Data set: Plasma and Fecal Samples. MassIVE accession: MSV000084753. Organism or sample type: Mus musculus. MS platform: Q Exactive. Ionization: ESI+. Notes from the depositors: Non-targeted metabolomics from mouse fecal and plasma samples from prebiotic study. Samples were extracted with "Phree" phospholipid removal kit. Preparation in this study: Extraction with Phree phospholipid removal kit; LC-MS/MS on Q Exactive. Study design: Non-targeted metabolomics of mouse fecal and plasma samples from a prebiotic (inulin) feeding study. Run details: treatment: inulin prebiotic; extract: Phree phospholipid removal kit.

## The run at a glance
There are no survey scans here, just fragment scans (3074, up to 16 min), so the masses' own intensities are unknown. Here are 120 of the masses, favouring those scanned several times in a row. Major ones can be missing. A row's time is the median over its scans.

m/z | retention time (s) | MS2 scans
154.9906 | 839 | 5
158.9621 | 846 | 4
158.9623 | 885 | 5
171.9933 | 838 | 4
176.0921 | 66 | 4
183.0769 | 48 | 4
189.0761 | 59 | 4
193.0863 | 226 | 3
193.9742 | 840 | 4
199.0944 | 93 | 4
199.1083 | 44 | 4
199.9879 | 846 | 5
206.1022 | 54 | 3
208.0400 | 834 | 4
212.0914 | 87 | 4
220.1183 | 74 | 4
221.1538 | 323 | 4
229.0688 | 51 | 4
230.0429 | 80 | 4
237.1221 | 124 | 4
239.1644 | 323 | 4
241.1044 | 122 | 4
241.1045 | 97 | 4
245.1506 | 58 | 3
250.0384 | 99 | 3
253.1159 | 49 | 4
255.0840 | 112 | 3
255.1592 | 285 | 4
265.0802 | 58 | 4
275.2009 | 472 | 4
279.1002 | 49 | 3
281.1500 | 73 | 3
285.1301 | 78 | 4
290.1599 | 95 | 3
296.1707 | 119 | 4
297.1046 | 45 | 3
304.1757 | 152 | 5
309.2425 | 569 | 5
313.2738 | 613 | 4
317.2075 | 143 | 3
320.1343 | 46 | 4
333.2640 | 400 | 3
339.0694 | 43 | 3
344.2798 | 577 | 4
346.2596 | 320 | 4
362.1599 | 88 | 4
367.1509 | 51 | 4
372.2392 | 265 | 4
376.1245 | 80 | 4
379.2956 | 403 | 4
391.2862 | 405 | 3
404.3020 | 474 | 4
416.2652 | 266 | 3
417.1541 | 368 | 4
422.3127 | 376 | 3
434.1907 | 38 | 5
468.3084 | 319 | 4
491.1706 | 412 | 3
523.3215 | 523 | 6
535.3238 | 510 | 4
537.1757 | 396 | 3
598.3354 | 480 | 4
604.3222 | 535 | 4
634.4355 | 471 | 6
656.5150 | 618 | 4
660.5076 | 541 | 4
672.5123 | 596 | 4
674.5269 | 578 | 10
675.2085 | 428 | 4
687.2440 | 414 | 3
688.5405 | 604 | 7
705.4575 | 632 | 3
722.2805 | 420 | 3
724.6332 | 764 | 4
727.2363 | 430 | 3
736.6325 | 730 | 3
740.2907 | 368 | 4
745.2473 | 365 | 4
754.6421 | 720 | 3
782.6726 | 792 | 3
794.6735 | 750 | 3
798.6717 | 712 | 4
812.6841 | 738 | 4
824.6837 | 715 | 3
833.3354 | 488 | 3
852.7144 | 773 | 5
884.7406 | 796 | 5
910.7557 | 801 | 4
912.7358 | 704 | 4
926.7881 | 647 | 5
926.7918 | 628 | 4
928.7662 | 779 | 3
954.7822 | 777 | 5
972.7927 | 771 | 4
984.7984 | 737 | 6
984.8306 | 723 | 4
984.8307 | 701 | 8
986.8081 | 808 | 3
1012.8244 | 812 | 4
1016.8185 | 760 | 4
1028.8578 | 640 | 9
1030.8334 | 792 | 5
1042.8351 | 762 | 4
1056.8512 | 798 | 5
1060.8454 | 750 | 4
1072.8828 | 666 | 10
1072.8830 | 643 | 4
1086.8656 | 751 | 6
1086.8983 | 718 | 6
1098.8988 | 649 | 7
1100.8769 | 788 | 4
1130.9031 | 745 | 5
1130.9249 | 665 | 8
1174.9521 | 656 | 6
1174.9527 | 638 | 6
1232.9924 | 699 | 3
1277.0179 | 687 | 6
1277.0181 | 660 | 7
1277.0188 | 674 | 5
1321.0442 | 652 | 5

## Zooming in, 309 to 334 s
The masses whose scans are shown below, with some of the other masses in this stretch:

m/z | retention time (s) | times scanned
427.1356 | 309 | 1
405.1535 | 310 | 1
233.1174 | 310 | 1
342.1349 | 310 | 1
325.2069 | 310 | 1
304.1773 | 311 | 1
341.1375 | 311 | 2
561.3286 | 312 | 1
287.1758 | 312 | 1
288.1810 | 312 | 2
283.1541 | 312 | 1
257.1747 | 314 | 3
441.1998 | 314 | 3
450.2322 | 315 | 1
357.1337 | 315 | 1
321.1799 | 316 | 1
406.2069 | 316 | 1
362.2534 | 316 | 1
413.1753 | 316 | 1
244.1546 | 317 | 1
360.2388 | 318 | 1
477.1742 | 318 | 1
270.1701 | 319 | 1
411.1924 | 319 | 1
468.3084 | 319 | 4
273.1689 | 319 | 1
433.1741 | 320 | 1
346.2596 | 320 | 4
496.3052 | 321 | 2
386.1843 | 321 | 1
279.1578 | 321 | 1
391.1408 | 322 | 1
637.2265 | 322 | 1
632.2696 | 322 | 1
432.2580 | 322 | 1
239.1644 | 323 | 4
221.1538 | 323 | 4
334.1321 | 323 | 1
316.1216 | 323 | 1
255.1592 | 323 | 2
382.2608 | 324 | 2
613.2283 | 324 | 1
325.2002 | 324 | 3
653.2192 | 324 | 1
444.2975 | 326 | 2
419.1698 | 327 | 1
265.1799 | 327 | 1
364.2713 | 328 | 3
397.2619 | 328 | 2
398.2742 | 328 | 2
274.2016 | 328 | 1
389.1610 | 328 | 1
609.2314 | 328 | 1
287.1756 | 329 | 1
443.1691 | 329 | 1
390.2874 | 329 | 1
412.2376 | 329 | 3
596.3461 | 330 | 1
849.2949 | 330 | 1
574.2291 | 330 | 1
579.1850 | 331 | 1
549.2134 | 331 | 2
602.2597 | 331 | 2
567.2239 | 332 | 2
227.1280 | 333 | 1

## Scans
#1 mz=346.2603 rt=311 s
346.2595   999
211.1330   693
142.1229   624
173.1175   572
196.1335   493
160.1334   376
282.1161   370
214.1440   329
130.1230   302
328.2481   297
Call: C18H36NO5+; most likely C18H35NO5 as [M+H]+. No structure assigned.
Annotated peaks:
- m/z 346.2595 C18H36NO5+ precursor
- m/z 328.2481 C18H34NO4+ (H2O lost)
- m/z 214.1440 C11H20NO3+
- m/z 173.1175 C9H17O3+
- m/z 160.1334 C8H18NO2+
- m/z 142.1229 C8H16NO+
- m/z 130.1230 C7H16NO+

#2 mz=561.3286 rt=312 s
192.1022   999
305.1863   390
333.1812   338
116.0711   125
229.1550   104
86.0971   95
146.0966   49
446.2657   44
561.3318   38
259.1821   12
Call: Best ion formula, uncertain: C29H45N4O7+.
Annotated peaks:
- m/z 561.3318 C29H45N4O7+ precursor
- m/z 446.2657 C24H36N3O5+
- m/z 333.1812 C18H25N2O4+
- m/z 305.1863 C17H25N2O3+
- m/z 229.1550 C11H21N2O3+
- m/z 192.1022 C11H14NO2+
- m/z 146.0966 C10H12N+
- m/z 116.0711 C5H10NO2+
- m/z 86.0971 C5H12N+

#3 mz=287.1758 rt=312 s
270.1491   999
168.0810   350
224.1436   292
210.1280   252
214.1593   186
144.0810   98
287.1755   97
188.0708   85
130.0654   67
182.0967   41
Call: [M+H]+ of C17H22N2O2, probably CCCCCC1NC(C(=O)O)Cc2c1[nH]c1ccccc21.
Ranked candidates for C17H22N2O2 [M+H]+:
- 0.71 CCCCCC1NC(C(=O)O)Cc2c1[nH]c1ccccc21
- 0.29 other
Annotated peaks:
- m/z 287.1755 C17H23N2O2+ precursor
- m/z 270.1491 C17H20NO2+ (NH3 lost)
- m/z 224.1436 C16H18N+ (CH5NO2 lost)
- m/z 214.1593 C15H20N+ (C2H3NO2 lost)
- m/z 210.1280 C15H16N+ (C2H7NO2 lost)
- m/z 188.0708 C11H10NO2+ (C6H13N lost)
- m/z 182.0967 C13H12N+
- m/z 168.0810 C12H10N+
- m/z 144.0810 C10H10N+
- m/z 130.0654 C9H8N+ indolylmethyl (quinolinium)

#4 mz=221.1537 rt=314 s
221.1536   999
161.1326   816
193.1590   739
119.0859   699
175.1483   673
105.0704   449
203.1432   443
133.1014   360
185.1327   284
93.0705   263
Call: Composition C14H21O2+; not identified further.
Annotated peaks:
- m/z 221.1536 C14H21O2+ precursor
- m/z 203.1432 C14H19O+ (H2O lost)
- m/z 193.1590 C13H21O+ (CO lost)
- m/z 185.1327 C14H17+ (2 H2O lost)
- m/z 175.1483 C13H19+ (CH2O2 lost)
- m/z 161.1326 C12H17+ (C2H4O2 lost)
- m/z 133.1014 C10H13+ (C4H8O2 lost)
- m/z 119.0859 C9H11+
- m/z 105.0704 C8H9+
- m/z 93.0705 C7H9+

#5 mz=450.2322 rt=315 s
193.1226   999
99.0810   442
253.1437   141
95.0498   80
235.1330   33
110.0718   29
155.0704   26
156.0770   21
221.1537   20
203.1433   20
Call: By mass alone: 99.0810 C6H11O+, 95.0498 C6H7O+. Ranked ion formulas (unconfirmed): C20H36NO10+, score 0.30. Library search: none.

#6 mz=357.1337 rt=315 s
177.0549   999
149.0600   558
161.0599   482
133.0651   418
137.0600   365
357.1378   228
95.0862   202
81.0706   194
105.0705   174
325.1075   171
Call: Composition C20H21O6+; not identified further.
Annotated peaks:
- m/z 357.1378 C20H21O6+ precursor
- m/z 325.1075 C19H17O5+ (CH4O lost)
- m/z 177.0549 C10H9O3+
- m/z 161.0599 C10H9O2+
- m/z 149.0600 C9H9O2+
- m/z 137.0600 C8H9O2+
- m/z 133.0651 C9H9O+
- m/z 105.0705 C8H9+
- m/z 95.0862 C7H11+
- m/z 81.0706 C6H9+

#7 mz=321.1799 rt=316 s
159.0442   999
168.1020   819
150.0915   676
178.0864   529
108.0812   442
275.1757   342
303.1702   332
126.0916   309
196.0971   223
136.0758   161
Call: C17H25N2O4+; most likely C17H24N2O4 as [M+H]+. No structure assigned. This scan alone may not settle the call.
Annotated peaks:
- m/z 303.1702 C17H23N2O3+ (H2O lost)
- m/z 275.1757 C16H23N2O2+ (CH2O2 lost)
- m/z 196.0971 C10H14NO3+
- m/z 178.0864 C10H12NO2+
- m/z 168.1020 C9H14NO2+
- m/z 159.0442 C10H7O2+
- m/z 150.0915 C9H12NO+
- m/z 136.0758 C8H10NO+
- m/z 126.0916 C7H12NO+
- m/z 108.0812 C7H10N+

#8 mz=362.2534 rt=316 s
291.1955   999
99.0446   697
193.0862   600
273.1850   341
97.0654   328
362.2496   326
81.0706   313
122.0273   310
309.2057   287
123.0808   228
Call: C18H36NO6+; most likely C18H32O6 as [M+NH4]+. No structure assigned. This scan alone may not settle the call.
Ranked candidates for C18H32O6 [M+NH4]+:
- 0.10 delta14-10-PhytoF, CCC(O)C=CC1OC(C(O)CCCCCCCC(=O)O)CC1O
- 0.05 delta14-9-PhytoF, CCC(O)C=CC(O)C1CC(O)C(CCCCCCCC(=O)O)O1
- 0.05 FA 18:2+4O, CCC(O)C1CC(O)C(C=CC(O)CCCCCCCC(=O)O)O1
- 0.04 delta10-13-PhytoF, CCC1OC(C(O)C=CC(O)CCCCCCCC(=O)O)CC1O
- 0.76 other
Annotated peaks:
- m/z 309.2057 C18H29O4+ (2 H2O + NH3 lost)
- m/z 291.1955 C18H27O3+
- m/z 273.1850 C18H25O2+
- m/z 193.0862 C11H13O3+
- m/z 123.0808 C8H11O+
- m/z 99.0446 C5H7O2+
- m/z 97.0654 C6H9O+
- m/z 81.0706 C6H9+

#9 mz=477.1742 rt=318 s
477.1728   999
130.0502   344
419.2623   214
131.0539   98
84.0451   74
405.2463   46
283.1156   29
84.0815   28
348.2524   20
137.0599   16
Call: By mass alone: 130.0502 C5H8NO3+, 84.0815 C5H10N+, 84.0451 C4H6NO+. Possible markers: 84.0451 (glutamate or glutamine fragment). Formula: undetermined. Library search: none.

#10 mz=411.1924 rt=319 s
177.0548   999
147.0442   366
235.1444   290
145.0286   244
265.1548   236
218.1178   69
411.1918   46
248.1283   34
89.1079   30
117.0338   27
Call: [M+H]+ of C23H26N2O5, probably COc1cc(C=CC(=O)NCCCCNC(=O)C=Cc2ccc(O)cc2)ccc1O. Likely class: Cinnamic acids and derivatives.
Ranked candidates for C23H26N2O5 [M+H]+:
- 0.73 COc1cc(C=CC(=O)NCCCCNC(=O)C=Cc2ccc(O)cc2)ccc1O
- 0.04 Coumaroyl feruloylputrescine, COc1cc(C=CC(=O)N(CCCCN)C(=O)C=Cc2ccc(O)cc2)ccc1O
- 0.23 other
Annotated peaks:
- m/z 411.1918 C23H27N2O5+ precursor
- m/z 265.1548 C14H21N2O3+
- m/z 235.1444 C13H19N2O2+ from *NCCCCNC(=O)C=Cc1ccc(O)cc1
- m/z 218.1178 C13H16NO2+ from *CCCCNC(=O)C=Cc1ccc(O)cc1
- m/z 177.0548 C10H9O3+ feruloyl acylium
- m/z 147.0442 C9H7O2+ coumaroyl acylium
- m/z 145.0286 C9H5O2+

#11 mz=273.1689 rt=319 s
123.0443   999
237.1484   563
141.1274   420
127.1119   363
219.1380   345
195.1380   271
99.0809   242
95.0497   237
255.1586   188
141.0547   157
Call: C14H25O5+; most likely C14H24O5 as [M+H]+. No structure assigned.
Annotated peaks:
- m/z 255.1586 C14H23O4+ (H2O lost)
- m/z 237.1484 C14H21O3+ (2 H2O lost)
- m/z 219.1380 C14H19O2+ (3 H2O lost)
- m/z 195.1380 C12H19O2+ (C2H6O3 lost)
- m/z 141.1274 C9H17O+
- m/z 141.0547 C7H9O3+
- m/z 127.1119 C8H15O+
- m/z 123.0443 C7H7O2+
- m/z 99.0809 C6H11O+
- m/z 95.0497 C6H7O+

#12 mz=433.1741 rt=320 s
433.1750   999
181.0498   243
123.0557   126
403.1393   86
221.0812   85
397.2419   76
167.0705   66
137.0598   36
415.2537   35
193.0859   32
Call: Appears at about the same time as scan 10, and the two masses fit one molecule, C23H26N2O5, as [M+H]+ there and [M+Na]+ here. That would make the ion C23H26N2NaO5+.
Annotated peaks:
- m/z 433.1750 C23H26N2NaO5+ precursor
- m/z 403.1393 C22H22NNaO5+•
- m/z 221.0812 C12H13O4+
- m/z 193.0859 C11H13O3+
- m/z 181.0498 C9H9O4+
- m/z 167.0705 C9H11O3+
- m/z 137.0598 C8H9O2+
- m/z 123.0557 C6H7N2O+

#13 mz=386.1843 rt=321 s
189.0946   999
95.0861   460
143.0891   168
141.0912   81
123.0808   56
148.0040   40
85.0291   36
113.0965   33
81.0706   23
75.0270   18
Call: By mass alone: 123.0808 C8H11O+, 95.0861 C7H11+. Ranked ion formulas (unconfirmed): C15H32NO8S+, score 0.15. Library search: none.

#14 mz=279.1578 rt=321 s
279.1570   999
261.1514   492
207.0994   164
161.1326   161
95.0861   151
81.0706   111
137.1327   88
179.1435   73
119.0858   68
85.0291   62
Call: Best ion formula, uncertain: C14H24NaO4+. This ion alone may not settle the call.
Annotated peaks:
- m/z 279.1570 C14H24NaO4+ precursor
- m/z 207.0994 C10H16NaO3+ (C4H8O lost)
- m/z 179.1435 C12H19O+
- m/z 161.1326 C12H17+
- m/z 137.1327 C10H17+
- m/z 119.0858 C9H11+
- m/z 95.0861 C7H11+
- m/z 85.0291 C4H5O2+
- m/z 81.0706 C6H9+

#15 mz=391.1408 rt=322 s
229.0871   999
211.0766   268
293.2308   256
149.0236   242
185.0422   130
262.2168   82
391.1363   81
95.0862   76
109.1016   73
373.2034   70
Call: Losses from the precursor: C6H10O5 to 229.0871, C6H12O6 to 211.0766. By mass alone: 109.1016 C8H13+, 95.0862 C7H11+. Ranked ion formulas (unconfirmed): C21H19N4O4+, score 0.12. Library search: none.

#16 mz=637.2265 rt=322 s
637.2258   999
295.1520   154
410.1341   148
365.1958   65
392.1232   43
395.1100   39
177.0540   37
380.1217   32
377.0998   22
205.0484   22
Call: Best ion formula, uncertain: C32H38NaO12+. Likely class: Furanoid lignans.
Annotated peaks:
- m/z 637.2258 C32H38NaO12+ precursor
- m/z 410.1341 C21H23NaO7+•
- m/z 395.1100 C20H20NaO7+
- m/z 392.1232 C21H21NaO6+•
- m/z 377.0998 C20H18NaO6+
- m/z 295.1520 C14H24NaO5+
- m/z 205.0484 C9H10NaO4+

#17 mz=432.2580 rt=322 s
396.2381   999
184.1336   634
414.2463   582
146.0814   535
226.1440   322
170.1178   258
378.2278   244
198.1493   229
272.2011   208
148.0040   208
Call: Best ion formula, uncertain: C19H39NNaO8+. This ion alone may not settle the call.
Annotated peaks:
- m/z 414.2463 C19H37NNaO7+ (H2O lost)
- m/z 272.2011 C18H26NO+
- m/z 226.1440 C12H20NO3+
- m/z 198.1493 C11H20NO2+
- m/z 184.1336 C10H18NO2+
- m/z 170.1178 C9H16NO2+
- m/z 146.0814 C6H12NO3+

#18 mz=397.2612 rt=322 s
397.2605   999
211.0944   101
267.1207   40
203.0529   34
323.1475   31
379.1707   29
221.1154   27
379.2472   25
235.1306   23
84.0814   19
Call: By mass alone: 84.0814 C5H10N+. Possible markers: 84.0814 (lysine or pipecolate immonium). Formula: undetermined. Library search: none.

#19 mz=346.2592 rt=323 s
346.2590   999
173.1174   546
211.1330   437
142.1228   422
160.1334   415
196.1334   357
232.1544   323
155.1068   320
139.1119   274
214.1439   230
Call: C18H36NO5+; most likely C18H35NO5 as [M+H]+. No structure assigned.
Annotated peaks:
- m/z 346.2590 C18H36NO5+ precursor
- m/z 232.1544 C11H22NO4+
- m/z 214.1439 C11H20NO3+
- m/z 173.1174 C9H17O3+
- m/z 160.1334 C8H18NO2+
- m/z 155.1068 C9H15O2+
- m/z 142.1228 C8H16NO+
- m/z 139.1119 C9H15O+

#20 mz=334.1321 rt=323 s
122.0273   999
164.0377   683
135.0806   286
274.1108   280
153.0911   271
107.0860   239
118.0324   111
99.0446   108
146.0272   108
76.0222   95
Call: C14H24NO6S+; most likely C14H23NO6S as [M+H]+. No structure assigned.
Ranked candidates for C14H23NO6S [M+H]+:
- 0.08 CC(=O)NC(CSC1CC(=O)OC1CCCCCO)C(=O)O
- 0.03 CCCCC(O)C1OC(=O)CC1SCC(NC(C)=O)C(=O)O (in silico)
- 0.89 other
Annotated peaks:
- m/z 274.1108 C12H20NO4S+ (C2H4O2 lost)
- m/z 164.0377 C5H10NO3S+
- m/z 153.0911 C9H13O2+
- m/z 146.0272 C5H8NO2S+
- m/z 135.0806 C9H11O+
- m/z 122.0273 C3H8NO2S+
- m/z 118.0324 C4H8NOS+
- m/z 107.0860 C8H11+
- m/z 99.0446 C5H7O2+
- m/z 76.0222 C2H6NS+

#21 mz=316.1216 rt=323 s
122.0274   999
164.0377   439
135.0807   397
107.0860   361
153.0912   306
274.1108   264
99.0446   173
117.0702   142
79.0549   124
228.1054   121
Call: Elutes with scan 20, and together they fit one molecule, C14H23NO6S, as [M+H]+ there and [M+H-H2O]+ here. The ion is then C14H22NO5S+.
Annotated peaks:
- m/z 274.1108 C12H20NO4S+ (C2H2O lost)
- m/z 164.0377 C5H10NO3S+
- m/z 153.0912 C9H13O2+
- m/z 135.0807 C9H11O+
- m/z 122.0274 C3H8NO2S+
- m/z 117.0702 C9H9+
- m/z 107.0860 C8H11+
- m/z 99.0446 C5H7O2+
- m/z 79.0549 C6H7+

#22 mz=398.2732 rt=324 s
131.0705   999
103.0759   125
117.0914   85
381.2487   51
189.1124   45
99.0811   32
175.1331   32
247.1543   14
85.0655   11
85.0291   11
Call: C18H40NO8+; most likely C18H36O8 as [M+NH4]+. No structure assigned. Likely class: Organooxygen compounds.
Ranked candidates for C18H36O8 [M+NH4]+:
- 0.14 CC(O)COC(C)COC(C)COC(C)COC(C)COC(C)C(=O)O (in silico)
- 0.05 CC(O)COC(C)COC(C)COC(C)C(=O)OC(C)COC(C)CO
- 0.81 other
Annotated peaks:
- m/z 381.2487 C18H37O8+ (NH3 lost)
- m/z 189.1124 C9H17O4+
- m/z 131.0705 C6H11O3+
- m/z 117.0914 C6H13O2+
- m/z 103.0759 C5H11O2+

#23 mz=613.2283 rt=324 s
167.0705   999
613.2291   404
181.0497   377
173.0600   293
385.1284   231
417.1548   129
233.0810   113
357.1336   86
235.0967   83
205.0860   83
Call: Best ion formula, uncertain: C32H37O12+. Likely class: Furanoid lignans.
Annotated peaks:
- m/z 613.2291 C32H37O12+ precursor
- m/z 417.1548 C22H25O8+
- m/z 385.1284 C21H21O7+
- m/z 357.1336 C20H21O6+
- m/z 235.0967 C13H15O4+
- m/z 233.0810 C13H13O4+
- m/z 205.0860 C12H13O3+
- m/z 181.0497 C9H9O4+
- m/z 173.0600 C11H9O2+
- m/z 167.0705 C9H11O3+

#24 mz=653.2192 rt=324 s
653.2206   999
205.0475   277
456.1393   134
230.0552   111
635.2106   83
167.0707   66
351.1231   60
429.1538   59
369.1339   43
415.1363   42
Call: Losses from the precursor: H2O to 635.2106. Formula: undetermined. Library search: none.

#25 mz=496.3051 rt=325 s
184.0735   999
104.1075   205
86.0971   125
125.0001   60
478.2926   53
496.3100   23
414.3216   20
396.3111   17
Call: Lipid PC 15:0 (C23H46NO8P, [M+H]+); chains and positions are not fixed.
Annotated peaks:
- m/z 496.3100 C23H47NO8P+ precursor
- m/z 478.2926 C23H45NO7P+ (H2O lost)
- m/z 184.0735 C5H15NO4P+
- m/z 125.0001 C2H6O4P+
- m/z 104.1075 C5H14NO+
- m/z 86.0971 C5H12N+

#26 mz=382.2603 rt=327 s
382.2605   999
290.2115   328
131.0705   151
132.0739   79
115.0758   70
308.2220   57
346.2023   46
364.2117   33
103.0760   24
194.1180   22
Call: Best ion formula, uncertain: C21H36NO5+. This scan alone may not settle the call.
Annotated peaks:
- m/z 382.2605 C21H36NO5+ precursor
- m/z 308.2220 C18H30NO3+ (C3H6O2 lost)
- m/z 290.2115 C18H28NO2+ (C3H8O3 lost)
- m/z 194.1180 C11H16NO2+
- m/z 131.0705 C6H11O3+
- m/z 115.0758 C6H11O2+
- m/z 103.0760 C5H11O2+

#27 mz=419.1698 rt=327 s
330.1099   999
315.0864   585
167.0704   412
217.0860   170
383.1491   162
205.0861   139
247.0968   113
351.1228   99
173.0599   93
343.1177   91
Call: [M+H]+ of C22H26O8; best candidate, uncertain: syringaresinol, COc1cc(C2OCC3C(c4cc(OC)c(O)c(OC)c4)OCC23)cc(OC)c1O.
Ranked candidates for C22H26O8 [M+H]+:
- 0.67 syringaresinol, COc1cc(C2OCC3C(c4cc(OC)c(O)c(OC)c4)OCC23)cc(OC)c1O
- 0.33 other
Annotated peaks:
- m/z 383.1491 C22H23O6+ (2 H2O lost)
- m/z 351.1228 C21H19O5+
- m/z 343.1177 C19H19O6+ (C3H8O2 lost)
- m/z 330.1099 C18H18O6+•
- m/z 315.0864 C17H15O6+
- m/z 247.0968 C14H15O4+
- m/z 217.0860 C13H13O3+
- m/z 205.0861 C12H13O3+
- m/z 173.0599 C11H9O2+
- m/z 167.0704 C9H11O3+

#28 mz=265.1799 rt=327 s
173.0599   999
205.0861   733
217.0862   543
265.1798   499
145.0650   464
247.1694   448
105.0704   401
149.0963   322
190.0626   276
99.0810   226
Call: Composition C16H25O3+; not identified further.
Annotated peaks:
- m/z 265.1798 C16H25O3+ precursor
- m/z 247.1694 C16H23O2+ (H2O lost)
- m/z 149.0963 C10H13O+
- m/z 145.0650 C10H9O+
- m/z 105.0704 C8H9+
- m/z 99.0810 C6H11O+

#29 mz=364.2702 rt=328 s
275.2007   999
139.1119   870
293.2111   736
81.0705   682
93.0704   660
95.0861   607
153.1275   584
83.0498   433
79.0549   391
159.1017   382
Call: A weak lead: FA 18:1;O4, C18H34O6, [M+NH4]+.
Annotated peaks:
- m/z 293.2111 C18H29O3+
- m/z 275.2007 C18H27O2+
- m/z 159.1017 C8H15O3+
- m/z 153.1275 C10H17O+
- m/z 139.1119 C9H15O+
- m/z 95.0861 C7H11+
- m/z 93.0704 C7H9+
- m/z 83.0498 C5H7O+
- m/z 81.0705 C6H9+
- m/z 79.0549 C6H7+

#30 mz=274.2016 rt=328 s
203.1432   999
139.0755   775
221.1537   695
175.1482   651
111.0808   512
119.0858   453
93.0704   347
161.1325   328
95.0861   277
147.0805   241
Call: Level 3: related to the [M+NH4]+ ion of 3alpha-hydroxyilicic acid, C=C(C(=O)O)C1CCC2(C)CCC(O)C(C)(O)C2C1, with -C (-12.0000 Da). That gives C14H24O4 ([M+NH4]+). The formula is firmer than the structure.
Annotated peaks:
- m/z 221.1537 C14H21O2+ (2 H2O + NH3 lost)
- m/z 203.1432 C14H19O+
- m/z 175.1482 C13H19+
- m/z 161.1325 C12H17+
- m/z 147.0805 C10H11O+
- m/z 139.0755 C8H11O2+
- m/z 119.0858 C9H11+
- m/z 111.0808 C7H11O+
- m/z 95.0861 C7H11+
- m/z 93.0704 C7H9+

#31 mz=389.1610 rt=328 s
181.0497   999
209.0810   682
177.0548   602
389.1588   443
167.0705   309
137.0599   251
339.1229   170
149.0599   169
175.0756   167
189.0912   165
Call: C21H25O7+; most likely C21H24O7 as [M+H]+. No structure assigned.
Ranked candidates for C21H24O7 [M+H]+:
- 0.12 Medioresil, COc1cc(C2OCC3C(c4cc(OC)c(O)c(OC)c4)OCC23)ccc1O
- 0.11 COc1cc(CC2COCC2C(=O)c2cc(OC)c(O)c(OC)c2)ccc1O (in silico)
- 0.77 other
Annotated peaks:
- m/z 389.1588 C21H25O7+ precursor
- m/z 339.1229 C20H19O5+
- m/z 209.0810 C11H13O4+
- m/z 189.0912 C12H13O2+
- m/z 181.0497 C9H9O4+
- m/z 177.0548 C10H9O3+
- m/z 175.0756 C11H11O2+
- m/z 167.0705 C9H11O3+
- m/z 149.0599 C9H9O2+
- m/z 137.0599 C8H9O2+

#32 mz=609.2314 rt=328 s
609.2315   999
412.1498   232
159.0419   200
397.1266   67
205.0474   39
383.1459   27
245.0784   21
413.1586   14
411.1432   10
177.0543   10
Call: Tentatively COc1cc(CC2COC(c3cc(OC)c(OC(CO)C(O)c4ccc(O)c(OC)c4)c(OC)c3)C2CO)ccc1O or a related isomer (C31H38O11, [M+Na]+).
Ranked candidates for C31H38O11 [M+Na]+:
- 0.25 COc1cc(CC2COC(c3cc(OC)c(OC(CO)C(O)c4ccc(O)c(OC)c4)c(OC)c3)C2CO)ccc1O
- 0.24 COc1cc(C(O)C(CO)Oc2c(OC)cc(C3Oc4c(OC)cc(CCCO)cc4C3CO)cc2OC)ccc1O
- 0.51 other
Annotated peaks:
- m/z 609.2315 C31H38NaO11+ precursor
- m/z 412.1498 C21H25NaO7+•
- m/z 397.1266 C20H22NaO7+
- m/z 383.1459 C20H24NaO6+
- m/z 245.0784 C12H14NaO4+
- m/z 205.0474 C9H10NaO4+
- m/z 177.0543 C10H9O3+
- m/z 159.0419 C8H8NaO2+

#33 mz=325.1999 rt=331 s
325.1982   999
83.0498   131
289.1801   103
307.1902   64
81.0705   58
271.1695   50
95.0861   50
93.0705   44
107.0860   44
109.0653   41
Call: Losses from the precursor: H2O to 307.1902, 2 H2O to 289.1801, 3 H2O to 271.1695. By mass alone: 109.0653 C7H9O+, 107.0860 C8H11+, 95.0861 C7H11+, 93.0705 C7H9+, 83.0498 C5H7O+, 81.0705 C6H9+. Formula: undetermined. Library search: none.

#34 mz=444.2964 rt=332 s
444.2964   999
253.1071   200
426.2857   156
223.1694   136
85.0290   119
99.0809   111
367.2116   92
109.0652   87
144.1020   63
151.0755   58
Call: Best ion formula, uncertain: C23H42NO7+.
Annotated peaks:
- m/z 444.2964 C23H42NO7+ precursor
- m/z 426.2857 C23H40NO6+ (H2O lost)
- m/z 367.2116 C20H31O6+
- m/z 223.1694 C14H23O2+
- m/z 151.0755 C9H11O2+
- m/z 144.1020 C7H14NO2+
- m/z 109.0652 C7H9O+
- m/z 99.0809 C6H11O+
- m/z 85.0290 C4H5O2+

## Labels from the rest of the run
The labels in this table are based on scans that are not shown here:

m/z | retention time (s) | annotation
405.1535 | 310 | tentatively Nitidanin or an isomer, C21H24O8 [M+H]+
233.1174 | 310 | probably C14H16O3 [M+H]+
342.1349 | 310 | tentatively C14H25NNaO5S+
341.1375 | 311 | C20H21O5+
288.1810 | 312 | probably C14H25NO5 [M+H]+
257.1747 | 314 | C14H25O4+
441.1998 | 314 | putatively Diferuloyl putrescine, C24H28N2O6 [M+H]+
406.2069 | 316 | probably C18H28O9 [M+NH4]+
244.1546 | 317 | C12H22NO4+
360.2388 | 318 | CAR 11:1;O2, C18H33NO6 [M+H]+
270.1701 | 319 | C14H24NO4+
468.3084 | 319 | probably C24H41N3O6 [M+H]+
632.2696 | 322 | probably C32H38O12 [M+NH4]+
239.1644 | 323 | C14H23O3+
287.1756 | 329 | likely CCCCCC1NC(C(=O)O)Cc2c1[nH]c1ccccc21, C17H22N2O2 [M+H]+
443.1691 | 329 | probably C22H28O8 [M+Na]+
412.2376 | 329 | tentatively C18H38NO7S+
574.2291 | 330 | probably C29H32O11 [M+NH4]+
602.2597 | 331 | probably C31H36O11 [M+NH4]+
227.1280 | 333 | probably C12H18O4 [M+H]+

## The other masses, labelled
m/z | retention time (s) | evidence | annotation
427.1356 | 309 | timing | probably [M+Na]+ of the molecule that gives 405.1535 (tentatively Nitidanin or an isomer)
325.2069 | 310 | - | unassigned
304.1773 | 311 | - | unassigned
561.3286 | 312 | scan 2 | tentatively C29H45N4O7+
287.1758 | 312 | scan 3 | likely CCCCCC1NC(C(=O)O)Cc2c1[nH]c1ccccc21, C17H22N2O2 [M+H]+
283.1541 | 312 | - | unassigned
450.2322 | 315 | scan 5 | unassigned
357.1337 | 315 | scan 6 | C20H21O6+
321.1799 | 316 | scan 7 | probably C17H24N2O4 [M+H]+
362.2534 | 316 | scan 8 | probably C18H32O6 [M+NH4]+
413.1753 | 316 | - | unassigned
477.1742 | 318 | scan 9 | unassigned
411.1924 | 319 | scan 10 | likely COc1cc(C=CC(=O)NCCCCNC(=O)C=Cc2ccc(O)cc2)ccc1O, C23H26N2O5 [M+H]+
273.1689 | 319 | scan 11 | probably C14H24O5 [M+H]+
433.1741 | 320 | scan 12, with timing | probably [M+Na]+ of the molecule that gives 411.1924 (C23H26N2O5)
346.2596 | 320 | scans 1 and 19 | probably C18H35NO5 [M+H]+
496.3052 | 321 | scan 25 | PC 15:0, C23H46NO8P [M+H]+
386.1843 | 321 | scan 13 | unassigned
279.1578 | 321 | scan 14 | tentatively C14H24NaO4+
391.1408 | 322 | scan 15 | unassigned
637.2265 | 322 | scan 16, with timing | probably [M+Na]+ of the molecule that gives 632.2696 (C32H38O12)
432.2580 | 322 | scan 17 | tentatively C19H39NNaO8+
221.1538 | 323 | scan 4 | C14H21O2+
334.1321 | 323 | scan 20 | probably C14H23NO6S [M+H]+
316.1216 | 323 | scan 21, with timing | probably [M+H-H2O]+ of the molecule that gives 334.1321 (C14H23NO6S)
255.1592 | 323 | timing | probably [M+H-H2O]+ of the molecule that gives 273.1689 (C14H24O5)
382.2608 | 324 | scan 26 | tentatively C21H36NO5+
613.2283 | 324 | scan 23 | tentatively C32H37O12+
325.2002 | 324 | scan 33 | unassigned
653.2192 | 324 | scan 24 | unassigned
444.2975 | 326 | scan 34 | tentatively C23H42NO7+
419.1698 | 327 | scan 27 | tentatively syringaresinol, C22H26O8 [M+H]+
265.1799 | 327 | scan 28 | C16H25O3+
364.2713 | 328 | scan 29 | tentatively FA 18:1;O4, C18H34O6 [M+NH4]+
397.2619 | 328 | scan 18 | unassigned
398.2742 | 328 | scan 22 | probably C18H36O8 [M+NH4]+
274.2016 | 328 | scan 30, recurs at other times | probably C14H24O4 [M+NH4]+ (perhaps background, or a peak's tail)
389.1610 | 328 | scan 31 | probably C21H24O7 [M+H]+
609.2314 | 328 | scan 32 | tentatively COc1cc(CC2COC(c3cc(OC)c(OC(CO)C(O)c4ccc(O)c(OC)c4)c(OC)c3)C2CO)ccc1O or an isomer, C31H38O11 [M+Na]+
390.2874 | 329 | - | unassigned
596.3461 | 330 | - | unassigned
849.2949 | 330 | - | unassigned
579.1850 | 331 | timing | probably [M+Na]+ of the molecule that gives 574.2291 (C29H32O11)
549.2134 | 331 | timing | probably [M+H-2H2O]+ of the molecule that gives 602.2597 (C31H36O11)
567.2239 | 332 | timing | probably [M+H-H2O]+ of the molecule that gives 602.2597 (C31H36O11)

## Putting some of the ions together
- At 310 s, 2 masses probably come from one molecule, tentatively Nitidanin or an isomer (C21H24O8): 405.1535 [M+H]+ and 427.1356 [M+Na]+.
- At 319 s, 2 masses probably come from one molecule, likely COc1cc(C=CC(=O)NCCCCNC(=O)C=Cc2ccc(O)cc2)ccc1O (C23H26N2O5): 411.1924 [M+H]+ and 433.1741 [M+Na]+.
- At 319 s, 2 masses probably come from one molecule, C14H24O5: 273.1689 [M+H]+ and 255.1592 [M+H-H2O]+.
- At 322 s, 2 masses probably come from one molecule, C32H38O12: 632.2696 [M+NH4]+ and 637.2265 [M+Na]+.
- At 323 s, 2 masses probably come from one molecule, C14H23NO6S: 334.1321 [M+H]+ and 316.1216 [M+H-H2O]+.
- At 330 s, 2 masses probably come from one molecule, C29H32O11: 574.2291 [M+NH4]+ and 579.1850 [M+Na]+.
- At 331 s, 3 masses probably come from one molecule, C31H36O11: 602.2597 [M+NH4]+, 567.2239 [M+H-H2O]+ and 549.2134 [M+H-2H2O]+.